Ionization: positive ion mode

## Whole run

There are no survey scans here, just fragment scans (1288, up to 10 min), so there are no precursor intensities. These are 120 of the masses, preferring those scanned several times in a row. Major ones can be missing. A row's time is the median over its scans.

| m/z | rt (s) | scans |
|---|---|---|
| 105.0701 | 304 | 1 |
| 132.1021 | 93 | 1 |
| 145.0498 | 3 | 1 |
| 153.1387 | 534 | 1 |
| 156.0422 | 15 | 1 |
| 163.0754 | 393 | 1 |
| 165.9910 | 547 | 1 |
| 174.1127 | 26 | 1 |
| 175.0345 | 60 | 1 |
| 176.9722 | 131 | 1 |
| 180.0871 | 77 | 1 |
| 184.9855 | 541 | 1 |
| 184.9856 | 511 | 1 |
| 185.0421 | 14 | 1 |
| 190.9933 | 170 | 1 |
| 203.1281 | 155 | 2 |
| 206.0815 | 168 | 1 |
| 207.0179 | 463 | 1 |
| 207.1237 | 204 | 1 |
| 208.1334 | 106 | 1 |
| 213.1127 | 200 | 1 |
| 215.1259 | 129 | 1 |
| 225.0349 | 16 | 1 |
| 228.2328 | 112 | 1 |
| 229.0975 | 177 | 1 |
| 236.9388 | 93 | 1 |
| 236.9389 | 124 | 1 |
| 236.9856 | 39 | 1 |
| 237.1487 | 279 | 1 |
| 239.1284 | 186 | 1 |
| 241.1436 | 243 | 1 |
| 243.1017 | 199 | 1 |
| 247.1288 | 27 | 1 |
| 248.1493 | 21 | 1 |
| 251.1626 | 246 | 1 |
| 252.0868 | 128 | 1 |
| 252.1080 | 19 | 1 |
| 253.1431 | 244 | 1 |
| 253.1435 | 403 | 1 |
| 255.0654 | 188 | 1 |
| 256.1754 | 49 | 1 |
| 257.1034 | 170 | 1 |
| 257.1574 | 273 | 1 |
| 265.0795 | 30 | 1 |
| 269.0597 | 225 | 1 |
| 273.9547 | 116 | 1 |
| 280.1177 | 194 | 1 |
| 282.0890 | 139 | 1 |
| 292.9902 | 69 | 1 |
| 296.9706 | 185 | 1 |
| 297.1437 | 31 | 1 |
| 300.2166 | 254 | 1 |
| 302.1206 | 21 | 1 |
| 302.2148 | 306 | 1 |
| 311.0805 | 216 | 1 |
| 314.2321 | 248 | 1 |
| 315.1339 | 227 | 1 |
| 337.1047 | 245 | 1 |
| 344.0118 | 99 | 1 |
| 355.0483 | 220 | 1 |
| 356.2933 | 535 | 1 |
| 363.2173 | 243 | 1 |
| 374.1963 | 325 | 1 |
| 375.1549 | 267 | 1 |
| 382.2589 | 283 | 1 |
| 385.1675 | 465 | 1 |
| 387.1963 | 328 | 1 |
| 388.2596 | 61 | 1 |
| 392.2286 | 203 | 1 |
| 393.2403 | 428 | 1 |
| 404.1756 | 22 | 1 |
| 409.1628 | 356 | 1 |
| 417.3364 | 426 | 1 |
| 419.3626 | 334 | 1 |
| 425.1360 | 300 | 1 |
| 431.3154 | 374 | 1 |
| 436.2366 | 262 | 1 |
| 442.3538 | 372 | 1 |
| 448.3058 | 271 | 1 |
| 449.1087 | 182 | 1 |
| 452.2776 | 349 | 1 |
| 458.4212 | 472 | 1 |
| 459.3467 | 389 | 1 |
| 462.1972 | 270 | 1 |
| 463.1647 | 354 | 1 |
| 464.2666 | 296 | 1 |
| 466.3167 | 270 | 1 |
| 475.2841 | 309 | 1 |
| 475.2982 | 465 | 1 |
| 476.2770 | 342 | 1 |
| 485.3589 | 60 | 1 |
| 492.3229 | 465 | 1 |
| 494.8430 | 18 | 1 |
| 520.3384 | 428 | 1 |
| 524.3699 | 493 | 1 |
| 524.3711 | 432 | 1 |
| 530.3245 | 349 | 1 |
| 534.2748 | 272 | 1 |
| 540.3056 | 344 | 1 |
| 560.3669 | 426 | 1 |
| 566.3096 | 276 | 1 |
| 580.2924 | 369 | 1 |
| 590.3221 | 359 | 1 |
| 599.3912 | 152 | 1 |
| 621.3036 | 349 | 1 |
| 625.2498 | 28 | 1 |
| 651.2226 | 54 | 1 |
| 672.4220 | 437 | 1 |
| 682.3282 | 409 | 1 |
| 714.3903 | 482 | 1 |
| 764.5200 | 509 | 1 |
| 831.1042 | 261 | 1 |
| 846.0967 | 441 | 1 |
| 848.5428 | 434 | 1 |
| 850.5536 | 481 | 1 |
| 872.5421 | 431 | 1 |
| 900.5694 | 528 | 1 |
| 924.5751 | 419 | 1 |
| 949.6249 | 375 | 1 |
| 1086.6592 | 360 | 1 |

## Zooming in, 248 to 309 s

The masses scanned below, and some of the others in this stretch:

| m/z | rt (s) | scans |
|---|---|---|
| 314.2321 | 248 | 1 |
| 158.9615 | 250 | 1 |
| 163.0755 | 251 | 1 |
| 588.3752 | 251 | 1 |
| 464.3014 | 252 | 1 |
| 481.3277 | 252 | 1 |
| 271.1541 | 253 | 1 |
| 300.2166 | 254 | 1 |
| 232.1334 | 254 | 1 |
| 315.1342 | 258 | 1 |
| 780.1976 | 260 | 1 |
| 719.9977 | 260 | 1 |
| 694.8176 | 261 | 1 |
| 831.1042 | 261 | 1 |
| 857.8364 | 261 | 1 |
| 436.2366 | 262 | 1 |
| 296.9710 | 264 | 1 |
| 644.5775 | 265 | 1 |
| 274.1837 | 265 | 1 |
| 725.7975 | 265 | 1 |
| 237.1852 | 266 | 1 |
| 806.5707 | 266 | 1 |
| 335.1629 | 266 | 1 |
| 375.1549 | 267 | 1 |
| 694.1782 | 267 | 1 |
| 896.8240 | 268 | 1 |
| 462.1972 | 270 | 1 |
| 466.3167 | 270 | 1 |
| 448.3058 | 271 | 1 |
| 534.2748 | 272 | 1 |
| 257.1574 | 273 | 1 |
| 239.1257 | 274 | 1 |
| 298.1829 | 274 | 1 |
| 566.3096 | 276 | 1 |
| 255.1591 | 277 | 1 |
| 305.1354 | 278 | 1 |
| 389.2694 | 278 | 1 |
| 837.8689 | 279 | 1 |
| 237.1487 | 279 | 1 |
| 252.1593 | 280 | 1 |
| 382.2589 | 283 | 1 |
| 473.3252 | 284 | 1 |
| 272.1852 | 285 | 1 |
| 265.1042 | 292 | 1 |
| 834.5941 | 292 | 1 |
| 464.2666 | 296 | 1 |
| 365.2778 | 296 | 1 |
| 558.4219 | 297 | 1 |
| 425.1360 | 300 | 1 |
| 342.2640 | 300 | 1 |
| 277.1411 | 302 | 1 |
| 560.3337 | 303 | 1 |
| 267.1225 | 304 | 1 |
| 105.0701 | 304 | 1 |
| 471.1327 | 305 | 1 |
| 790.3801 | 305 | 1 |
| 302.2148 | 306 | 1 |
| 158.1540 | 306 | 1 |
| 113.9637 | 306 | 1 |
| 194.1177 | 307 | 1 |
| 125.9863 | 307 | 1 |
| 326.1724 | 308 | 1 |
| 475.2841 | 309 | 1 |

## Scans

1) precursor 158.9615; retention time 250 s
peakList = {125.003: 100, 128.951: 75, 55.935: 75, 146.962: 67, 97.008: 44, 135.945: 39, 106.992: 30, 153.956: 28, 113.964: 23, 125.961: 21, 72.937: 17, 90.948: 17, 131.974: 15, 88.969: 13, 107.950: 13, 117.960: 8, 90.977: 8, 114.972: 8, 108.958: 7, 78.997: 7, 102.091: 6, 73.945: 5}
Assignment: Likely salt cluster ion. Confidence 0.80.

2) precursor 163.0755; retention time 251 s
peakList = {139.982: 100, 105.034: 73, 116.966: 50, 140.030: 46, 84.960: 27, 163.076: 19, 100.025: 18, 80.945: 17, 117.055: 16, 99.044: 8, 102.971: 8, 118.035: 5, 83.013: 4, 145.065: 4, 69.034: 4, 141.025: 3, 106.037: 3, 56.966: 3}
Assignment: The ion is C10H11O2+. A better scan would help confirm this. Much of the strong signal is not assigned to this ion.

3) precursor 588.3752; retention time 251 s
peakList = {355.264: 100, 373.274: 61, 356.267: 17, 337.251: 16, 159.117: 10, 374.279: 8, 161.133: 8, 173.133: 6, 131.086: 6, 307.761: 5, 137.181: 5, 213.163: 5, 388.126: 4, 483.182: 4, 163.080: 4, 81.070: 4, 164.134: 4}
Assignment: Tentative composition C30H54NO10+. Much of the strong signal is not assigned to this ion.

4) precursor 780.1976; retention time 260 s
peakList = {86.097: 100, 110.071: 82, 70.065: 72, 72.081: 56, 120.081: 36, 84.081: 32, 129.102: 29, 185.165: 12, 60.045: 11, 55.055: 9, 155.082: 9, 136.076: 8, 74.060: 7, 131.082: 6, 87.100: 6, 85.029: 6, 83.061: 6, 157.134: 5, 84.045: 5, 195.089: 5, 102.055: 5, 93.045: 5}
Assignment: Fragments with one fitting formula: 157.134 C8H17N2O+, 155.082 C7H11N2O2+, 131.082 C5H11N2O2+, 129.102 C6H13N2O+, 120.081 C8H10N+, 110.071 C5H8N3+, 86.097 C5H12N+, 85.029 C4H5O2+, 84.081 C5H10N+, 84.045 C4H6NO+, 83.061 C4H7N2+, 74.060 C3H8NO+, 72.081 C4H10N+, 70.065 C4H8N+, 60.045 C2H6NO+, 55.055 C4H7+.

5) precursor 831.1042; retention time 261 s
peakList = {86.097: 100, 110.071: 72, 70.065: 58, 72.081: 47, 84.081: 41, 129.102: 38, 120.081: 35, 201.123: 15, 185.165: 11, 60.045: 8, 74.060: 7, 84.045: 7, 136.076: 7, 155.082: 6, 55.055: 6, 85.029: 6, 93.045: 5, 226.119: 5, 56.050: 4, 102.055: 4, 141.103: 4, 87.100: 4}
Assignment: Fragments with one fitting formula: 136.076 C8H10NO+, 129.102 C6H13N2O+, 120.081 C8H10N+, 110.071 C5H8N3+, 86.097 C5H12N+, 85.029 C4H5O2+, 84.081 C5H10N+, 84.045 C4H6NO+, 74.060 C3H8NO+, 72.081 C4H10N+, 70.065 C4H8N+, 60.045 C2H6NO+, 55.055 C4H7+.

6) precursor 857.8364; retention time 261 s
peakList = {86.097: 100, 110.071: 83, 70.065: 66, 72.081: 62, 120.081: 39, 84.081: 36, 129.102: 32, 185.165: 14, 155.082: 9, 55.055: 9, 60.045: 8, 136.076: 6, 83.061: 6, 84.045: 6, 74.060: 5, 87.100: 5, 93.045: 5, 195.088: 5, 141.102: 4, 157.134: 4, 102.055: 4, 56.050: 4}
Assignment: Fragments with one fitting formula: 136.076 C8H10NO+, 120.081 C8H10N+, 110.071 C5H8N3+, 86.097 C5H12N+, 84.081 C5H10N+, 84.045 C4H6NO+, 83.061 C4H7N2+, 74.060 C3H8NO+, 72.081 C4H10N+, 70.065 C4H8N+, 60.045 C2H6NO+, 55.055 C4H7+.

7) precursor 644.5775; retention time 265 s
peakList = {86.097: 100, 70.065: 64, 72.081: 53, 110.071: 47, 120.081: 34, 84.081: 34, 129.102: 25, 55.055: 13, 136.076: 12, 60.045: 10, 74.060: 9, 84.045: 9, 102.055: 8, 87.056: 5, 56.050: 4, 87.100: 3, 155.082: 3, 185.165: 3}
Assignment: Fragments with one fitting formula: 120.081 C8H10N+, 86.097 C5H12N+, 84.081 C5H10N+, 84.045 C4H6NO+, 74.060 C3H8NO+, 72.081 C4H10N+, 70.065 C4H8N+, 60.045 C2H6NO+, 55.055 C4H7+. Formula candidates: C45H74NO+, score 0.51.

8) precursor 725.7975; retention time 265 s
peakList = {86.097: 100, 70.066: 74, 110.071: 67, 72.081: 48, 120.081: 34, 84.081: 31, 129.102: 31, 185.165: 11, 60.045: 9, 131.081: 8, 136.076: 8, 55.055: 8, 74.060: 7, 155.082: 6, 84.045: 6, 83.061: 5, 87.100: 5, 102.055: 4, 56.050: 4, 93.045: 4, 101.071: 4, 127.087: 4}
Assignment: Fragments with one fitting formula: 155.082 C7H11N2O2+, 136.076 C8H10NO+, 131.081 C5H11N2O2+, 120.081 C8H10N+, 110.071 C5H8N3+, 86.097 C5H12N+, 84.081 C5H10N+, 84.045 C4H6NO+, 83.061 C4H7N2+, 74.060 C3H8NO+, 72.081 C4H10N+, 70.066 C4H8N+, 60.045 C2H6NO+, 55.055 C4H7+.

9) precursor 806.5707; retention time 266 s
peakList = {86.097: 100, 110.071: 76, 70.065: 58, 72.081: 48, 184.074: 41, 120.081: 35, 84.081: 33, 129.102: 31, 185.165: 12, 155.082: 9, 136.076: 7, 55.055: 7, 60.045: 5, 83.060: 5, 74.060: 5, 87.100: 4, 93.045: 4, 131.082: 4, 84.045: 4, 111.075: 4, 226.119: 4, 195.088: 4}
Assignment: Fragments with one fitting formula: 136.076 C8H10NO+, 120.081 C8H10N+, 110.071 C5H8N3+, 86.097 C5H12N+, 84.081 C5H10N+, 83.060 C4H7N2+, 74.060 C3H8NO+, 72.081 C4H10N+, 70.065 C4H8N+, 60.045 C2H6NO+, 55.055 C4H7+.

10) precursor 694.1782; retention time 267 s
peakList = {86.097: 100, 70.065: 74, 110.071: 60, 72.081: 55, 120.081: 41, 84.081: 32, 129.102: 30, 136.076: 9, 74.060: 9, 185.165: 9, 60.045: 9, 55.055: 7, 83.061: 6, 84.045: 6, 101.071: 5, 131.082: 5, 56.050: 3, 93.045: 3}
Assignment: Best formula C22H35N3O22 as [M+H]+; not identified further.
Fragment ions: 185.165 C10H21N2O+; 136.076 C8H10NO+; 131.082 C5H11N2O2+; 129.102 C6H13N2O+; 120.081 C8H10N+; 110.071 C5H8N3+; 101.071 C4H9N2O+; 86.097 C5H12N+; 84.081 C5H10N+; 84.045 C4H6NO+; 83.061 C4H7N2+; 74.060 C3H8NO+; 72.081 C4H10N+; 70.065 C4H8N+; 60.045 C2H6NO+; 55.055 C4H7+

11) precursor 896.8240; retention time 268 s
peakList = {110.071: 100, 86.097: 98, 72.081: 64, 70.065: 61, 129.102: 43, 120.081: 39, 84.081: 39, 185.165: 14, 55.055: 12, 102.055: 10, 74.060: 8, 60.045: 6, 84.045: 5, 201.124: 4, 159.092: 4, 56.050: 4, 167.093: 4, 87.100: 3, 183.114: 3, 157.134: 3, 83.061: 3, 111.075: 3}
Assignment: Fragments with one fitting formula: 129.102 C6H13N2O+, 120.081 C8H10N+, 110.071 C5H8N3+, 102.055 C4H8NO2+, 86.097 C5H12N+, 84.081 C5H10N+, 74.060 C3H8NO+, 72.081 C4H10N+, 70.065 C4H8N+, 60.045 C2H6NO+, 55.055 C4H7+.

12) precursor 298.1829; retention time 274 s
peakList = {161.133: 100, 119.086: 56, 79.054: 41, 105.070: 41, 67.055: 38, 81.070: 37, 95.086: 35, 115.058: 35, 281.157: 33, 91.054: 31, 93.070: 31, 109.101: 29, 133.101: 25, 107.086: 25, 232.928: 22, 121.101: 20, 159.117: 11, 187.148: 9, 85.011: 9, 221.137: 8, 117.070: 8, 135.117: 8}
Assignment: Tentative composition C16H28NO2S+. This ion alone may not settle the call. Confidence 0.52.
Fragment ions: 281.157 C16H25O2S+ loss of NH3; 187.148 C14H19+; 161.133 C12H17+ loss of C4H11NO2S; 159.117 C12H15+; 135.117 C10H15+ loss of C6H13NO2S; 133.101 C10H13+ loss of C6H15NO2S; 121.101 C9H13+ loss of C7H15NO2S; 119.086 C9H11+ loss of C7H17NO2S; 117.070 C9H9+; 115.058 C6H11S+ loss of C10H17NO2; 109.101 C8H13+ loss of C8H15NO2S; 107.086 C8H11+ loss of C8H17NO2S; 105.070 C8H9+ loss of C8H19NO2S; 95.086 C7H11+; 93.070 C7H9+; 91.054 C7H7+; 85.011 C4H5S+; 81.070 C6H9+; 79.054 C6H7+; 67.055 C5H7+

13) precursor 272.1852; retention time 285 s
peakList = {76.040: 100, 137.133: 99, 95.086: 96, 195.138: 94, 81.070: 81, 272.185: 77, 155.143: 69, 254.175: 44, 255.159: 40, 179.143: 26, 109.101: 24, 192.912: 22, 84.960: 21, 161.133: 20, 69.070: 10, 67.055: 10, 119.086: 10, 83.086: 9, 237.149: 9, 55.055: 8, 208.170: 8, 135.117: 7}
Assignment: The ion is C14H26NO4+. Confidence 0.98.
Fragment ions: 272.185 C14H26NO4+ (precursor); 255.159 C14H23O4+ loss of NH3; 254.175 C14H24NO3+ loss of H2O; 237.149 C14H21O3+ loss of H2O + NH3; 208.170 C13H22NO+ loss of CH2O2 + H2O; 195.138 C12H19O2+ loss of C2H7NO2; 179.143 C12H19O+ loss of C2H7NO3; 161.133 C12H17+; 155.143 C10H19O+ loss of C4H7NO3; 137.133 C10H17+ loss of C4H9NO4; 135.117 C10H15+ loss of C4H11NO4; 119.086 C9H11+; 109.101 C8H13+ loss of C6H13NO4; 95.086 C7H11+ loss of C7H15NO4; 83.086 C6H11+ loss of C8H15NO4; 81.070 C6H9+ loss of C8H17NO4; 76.040 C2H6NO2+ loss of C12H20O2; 69.070 C5H9+; 67.055 C5H7+; 55.055 C4H7+

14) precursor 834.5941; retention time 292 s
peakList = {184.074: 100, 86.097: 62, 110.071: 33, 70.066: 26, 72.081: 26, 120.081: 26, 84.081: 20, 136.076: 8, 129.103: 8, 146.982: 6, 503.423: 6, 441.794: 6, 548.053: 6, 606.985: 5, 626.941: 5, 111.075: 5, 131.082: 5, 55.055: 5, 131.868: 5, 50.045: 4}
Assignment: Fragments with one fitting formula: 131.082 C5H11N2O2+, 129.103 C6H13N2O+, 120.081 C8H10N+, 110.071 C5H8N3+, 86.097 C5H12N+, 84.081 C5H10N+, 72.081 C4H10N+, 70.066 C4H8N+.

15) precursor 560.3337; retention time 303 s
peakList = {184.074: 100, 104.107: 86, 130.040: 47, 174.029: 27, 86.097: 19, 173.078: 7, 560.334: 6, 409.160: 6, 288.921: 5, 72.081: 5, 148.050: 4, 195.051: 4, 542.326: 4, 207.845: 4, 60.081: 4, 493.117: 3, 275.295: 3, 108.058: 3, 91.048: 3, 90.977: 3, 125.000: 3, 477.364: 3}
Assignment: Fragments with one fitting formula: 130.040 C7H4N3+, 104.107 C5H14NO+, 86.097 C5H12N+.

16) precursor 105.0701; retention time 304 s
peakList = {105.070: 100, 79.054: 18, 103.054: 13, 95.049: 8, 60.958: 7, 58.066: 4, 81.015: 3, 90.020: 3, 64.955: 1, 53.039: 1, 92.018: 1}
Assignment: The ion is C8H9+. A better scan would help confirm this.

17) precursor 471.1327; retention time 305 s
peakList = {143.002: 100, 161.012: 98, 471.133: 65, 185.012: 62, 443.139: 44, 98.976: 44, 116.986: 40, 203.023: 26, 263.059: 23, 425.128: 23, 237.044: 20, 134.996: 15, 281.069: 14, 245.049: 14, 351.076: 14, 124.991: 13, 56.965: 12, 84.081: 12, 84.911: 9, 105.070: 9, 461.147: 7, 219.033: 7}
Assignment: Mass differences fit CO to 443.139, CH2O2 to 425.128. Fragments with one fitting formula: 105.070 C8H9+, 84.081 C5H10N+.

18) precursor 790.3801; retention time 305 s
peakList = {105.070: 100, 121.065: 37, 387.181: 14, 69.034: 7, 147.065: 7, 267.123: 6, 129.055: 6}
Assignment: C44H56NO12+; most likely C22H26O6 as [2M+NH4]+. No structure assigned. This ion alone may not settle the call. Confidence 0.79.
Fragment ions: 387.181 C22H27O6+; 267.123 C14H19O5+; 147.065 C6H11O4+; 129.055 C6H9O3+; 121.065 C8H9O+; 105.070 C8H9+; 69.034 C4H5O+

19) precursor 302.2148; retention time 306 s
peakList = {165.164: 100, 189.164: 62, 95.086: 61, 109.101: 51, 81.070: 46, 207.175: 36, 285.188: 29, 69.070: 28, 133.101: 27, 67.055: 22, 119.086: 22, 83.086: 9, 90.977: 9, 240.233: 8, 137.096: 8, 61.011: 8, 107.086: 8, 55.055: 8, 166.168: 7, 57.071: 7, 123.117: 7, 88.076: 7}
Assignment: Tentative composition C16H32NO2S+. Confidence 0.81.
Fragment ions: 285.188 C16H29O2S+ loss of NH3; 240.233 C15H30NO+ loss of CH2OS; 207.175 C14H23O+; 189.164 C14H21+; 165.164 C12H21+ loss of C4H11NO2S; 137.096 C9H13O+; 133.101 C10H13+; 123.117 C9H15+ loss of C7H17NO2S; 119.086 C9H11+; 109.101 C8H13+ loss of C8H19NO2S; 107.086 C8H11+; 95.086 C7H11+; 88.076 C4H10NO+; 83.086 C6H11+; 81.070 C6H9+; 69.070 C5H9+; 67.055 C5H7+; 61.011 C2H5S+; 57.071 C4H9+; 55.055 C4H7+

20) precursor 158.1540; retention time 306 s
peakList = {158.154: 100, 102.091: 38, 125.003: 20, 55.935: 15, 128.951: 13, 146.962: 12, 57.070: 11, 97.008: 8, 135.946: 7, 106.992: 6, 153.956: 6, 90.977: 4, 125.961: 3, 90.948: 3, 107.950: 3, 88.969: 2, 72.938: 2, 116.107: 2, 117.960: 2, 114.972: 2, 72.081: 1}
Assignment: C9H20NO+; most likely C9H19NO as [M+H]+. No structure assigned.

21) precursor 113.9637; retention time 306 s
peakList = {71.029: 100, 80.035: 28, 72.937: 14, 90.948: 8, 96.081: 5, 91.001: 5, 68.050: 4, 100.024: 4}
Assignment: Reads as iron adduct ion (FeC2H4NO+). A better scan would help confirm this. Confidence 0.95.

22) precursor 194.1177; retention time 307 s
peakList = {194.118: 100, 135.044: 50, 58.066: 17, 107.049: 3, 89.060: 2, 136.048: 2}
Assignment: Tentatively (4-carboxyphenyl)methyl-trimethylazanium, C[N+](C)(C)Cc1ccc(C(=O)O)cc1 (C11H16NO2, [M]+). Confidence 0.58.
Fragment ions: 194.118 C11H16NO2+ (precursor); 135.044 C8H7O2+ loss of C3H9N; 107.049 C7H7O+ loss of C4H9NO; 58.066 C3H8N+ loss of C8H8O2
Candidates for C11H16NO2 [M]+, with the chance of each: (4-carboxyphenyl)methyl-trimethylazanium, C[N+](C)(C)Cc1ccc(C(=O)O)cc1: 0.58; (3-carboxyphenyl)methyl-trimethylazanium, C[N+](C)(C)Cc1cccc(C(=O)O)c1: 0.06; other: 0.36

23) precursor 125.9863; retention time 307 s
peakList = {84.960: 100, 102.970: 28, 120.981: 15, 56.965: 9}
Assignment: Reads as calcium adduct ion (CaC3H4NO2+). Confidence 0.65.

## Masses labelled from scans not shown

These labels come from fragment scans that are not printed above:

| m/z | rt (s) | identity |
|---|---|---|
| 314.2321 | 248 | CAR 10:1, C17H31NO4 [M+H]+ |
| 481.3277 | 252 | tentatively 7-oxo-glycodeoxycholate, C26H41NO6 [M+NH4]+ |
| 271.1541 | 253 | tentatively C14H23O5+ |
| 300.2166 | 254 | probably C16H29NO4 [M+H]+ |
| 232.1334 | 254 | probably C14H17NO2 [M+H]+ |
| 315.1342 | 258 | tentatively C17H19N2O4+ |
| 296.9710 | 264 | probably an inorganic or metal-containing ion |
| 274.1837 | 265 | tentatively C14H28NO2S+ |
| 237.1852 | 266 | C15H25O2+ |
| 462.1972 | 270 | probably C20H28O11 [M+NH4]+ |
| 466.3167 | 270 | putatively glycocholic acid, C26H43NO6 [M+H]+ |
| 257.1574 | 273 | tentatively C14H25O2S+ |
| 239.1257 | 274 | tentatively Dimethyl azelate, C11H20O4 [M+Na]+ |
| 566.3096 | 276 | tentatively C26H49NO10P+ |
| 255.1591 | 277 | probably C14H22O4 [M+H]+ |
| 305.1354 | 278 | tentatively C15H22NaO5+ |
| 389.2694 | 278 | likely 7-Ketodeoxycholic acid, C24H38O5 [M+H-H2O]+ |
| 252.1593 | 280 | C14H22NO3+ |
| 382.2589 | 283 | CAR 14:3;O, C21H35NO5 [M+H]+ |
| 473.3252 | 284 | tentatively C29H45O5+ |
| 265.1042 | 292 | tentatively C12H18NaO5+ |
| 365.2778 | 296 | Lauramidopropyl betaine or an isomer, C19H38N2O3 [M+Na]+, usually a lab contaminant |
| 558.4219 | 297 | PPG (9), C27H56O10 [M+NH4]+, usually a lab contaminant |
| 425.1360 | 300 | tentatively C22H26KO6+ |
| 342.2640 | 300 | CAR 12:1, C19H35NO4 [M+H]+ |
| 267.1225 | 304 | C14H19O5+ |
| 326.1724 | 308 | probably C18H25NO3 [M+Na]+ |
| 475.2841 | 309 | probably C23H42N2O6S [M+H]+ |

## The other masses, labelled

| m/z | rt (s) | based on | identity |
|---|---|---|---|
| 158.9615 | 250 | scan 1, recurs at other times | probably a salt cluster ion (perhaps background, or a peak's tail) |
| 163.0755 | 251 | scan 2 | probably C10H11O2+ (the spectrum may be mixed) |
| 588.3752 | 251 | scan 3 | tentatively C30H54NO10+ (the spectrum may be mixed) |
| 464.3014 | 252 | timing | probably [M+H]+ of the molecule that gives 481.3277 (tentatively 7-oxo-glycodeoxycholate) |
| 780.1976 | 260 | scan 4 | unknown |
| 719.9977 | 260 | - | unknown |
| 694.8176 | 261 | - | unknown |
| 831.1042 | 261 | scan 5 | unknown |
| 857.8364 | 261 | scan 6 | unknown |
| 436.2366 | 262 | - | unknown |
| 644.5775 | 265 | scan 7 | unknown |
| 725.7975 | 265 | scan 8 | unknown |
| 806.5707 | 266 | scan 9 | unknown |
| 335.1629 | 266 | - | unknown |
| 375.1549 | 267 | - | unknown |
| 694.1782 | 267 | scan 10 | probably C22H35N3O22 [M+H]+ |
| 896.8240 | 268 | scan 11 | unknown |
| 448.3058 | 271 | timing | probably [M+H-H2O]+ of the molecule that gives 466.3167 (putatively glycocholic acid) |
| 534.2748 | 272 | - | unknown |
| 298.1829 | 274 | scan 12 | tentatively C16H28NO2S+ |
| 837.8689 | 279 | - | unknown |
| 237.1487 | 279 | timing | probably [M+H-H2O]+ of the molecule that gives 255.1591 (C14H22O4) |
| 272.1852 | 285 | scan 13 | C14H26NO4+ |
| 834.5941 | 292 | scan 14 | unknown |
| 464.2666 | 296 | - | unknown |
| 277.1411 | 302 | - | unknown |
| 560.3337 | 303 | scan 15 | unknown |
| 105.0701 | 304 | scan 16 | probably C8H9+ |
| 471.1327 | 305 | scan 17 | unknown |
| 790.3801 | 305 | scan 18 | probably C22H26O6 [2M+NH4]+ |
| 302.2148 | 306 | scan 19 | tentatively C16H32NO2S+ |
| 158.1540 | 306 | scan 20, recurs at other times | probably C9H19NO [M+H]+ (perhaps background, or a peak's tail) |
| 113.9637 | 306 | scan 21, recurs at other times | probably an iron adduct ion (perhaps background, or a peak's tail) |
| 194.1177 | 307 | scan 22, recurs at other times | tentatively (4-carboxyphenyl)methyl-trimethylazanium, C11H16NO2 [M]+, usually a lab contaminant (perhaps background, or a peak's tail) |
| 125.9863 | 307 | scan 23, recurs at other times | probably a calcium adduct ion (perhaps background, or a peak's tail) |

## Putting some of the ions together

- At 252 s, 2 masses probably come from one molecule, tentatively 7-oxo-glycodeoxycholate (C26H41NO6): 481.3277 [M+NH4]+ and 464.3014 [M+H]+.
- At 270 s, 2 masses probably come from one molecule, putatively glycocholic acid (C26H43NO6): 466.3167 [M+H]+ and 448.3058 [M+H-H2O]+.
- At 277 s, 2 masses probably come from one molecule, C14H22O4: 255.1591 [M+H]+ and 237.1487 [M+H-H2O]+.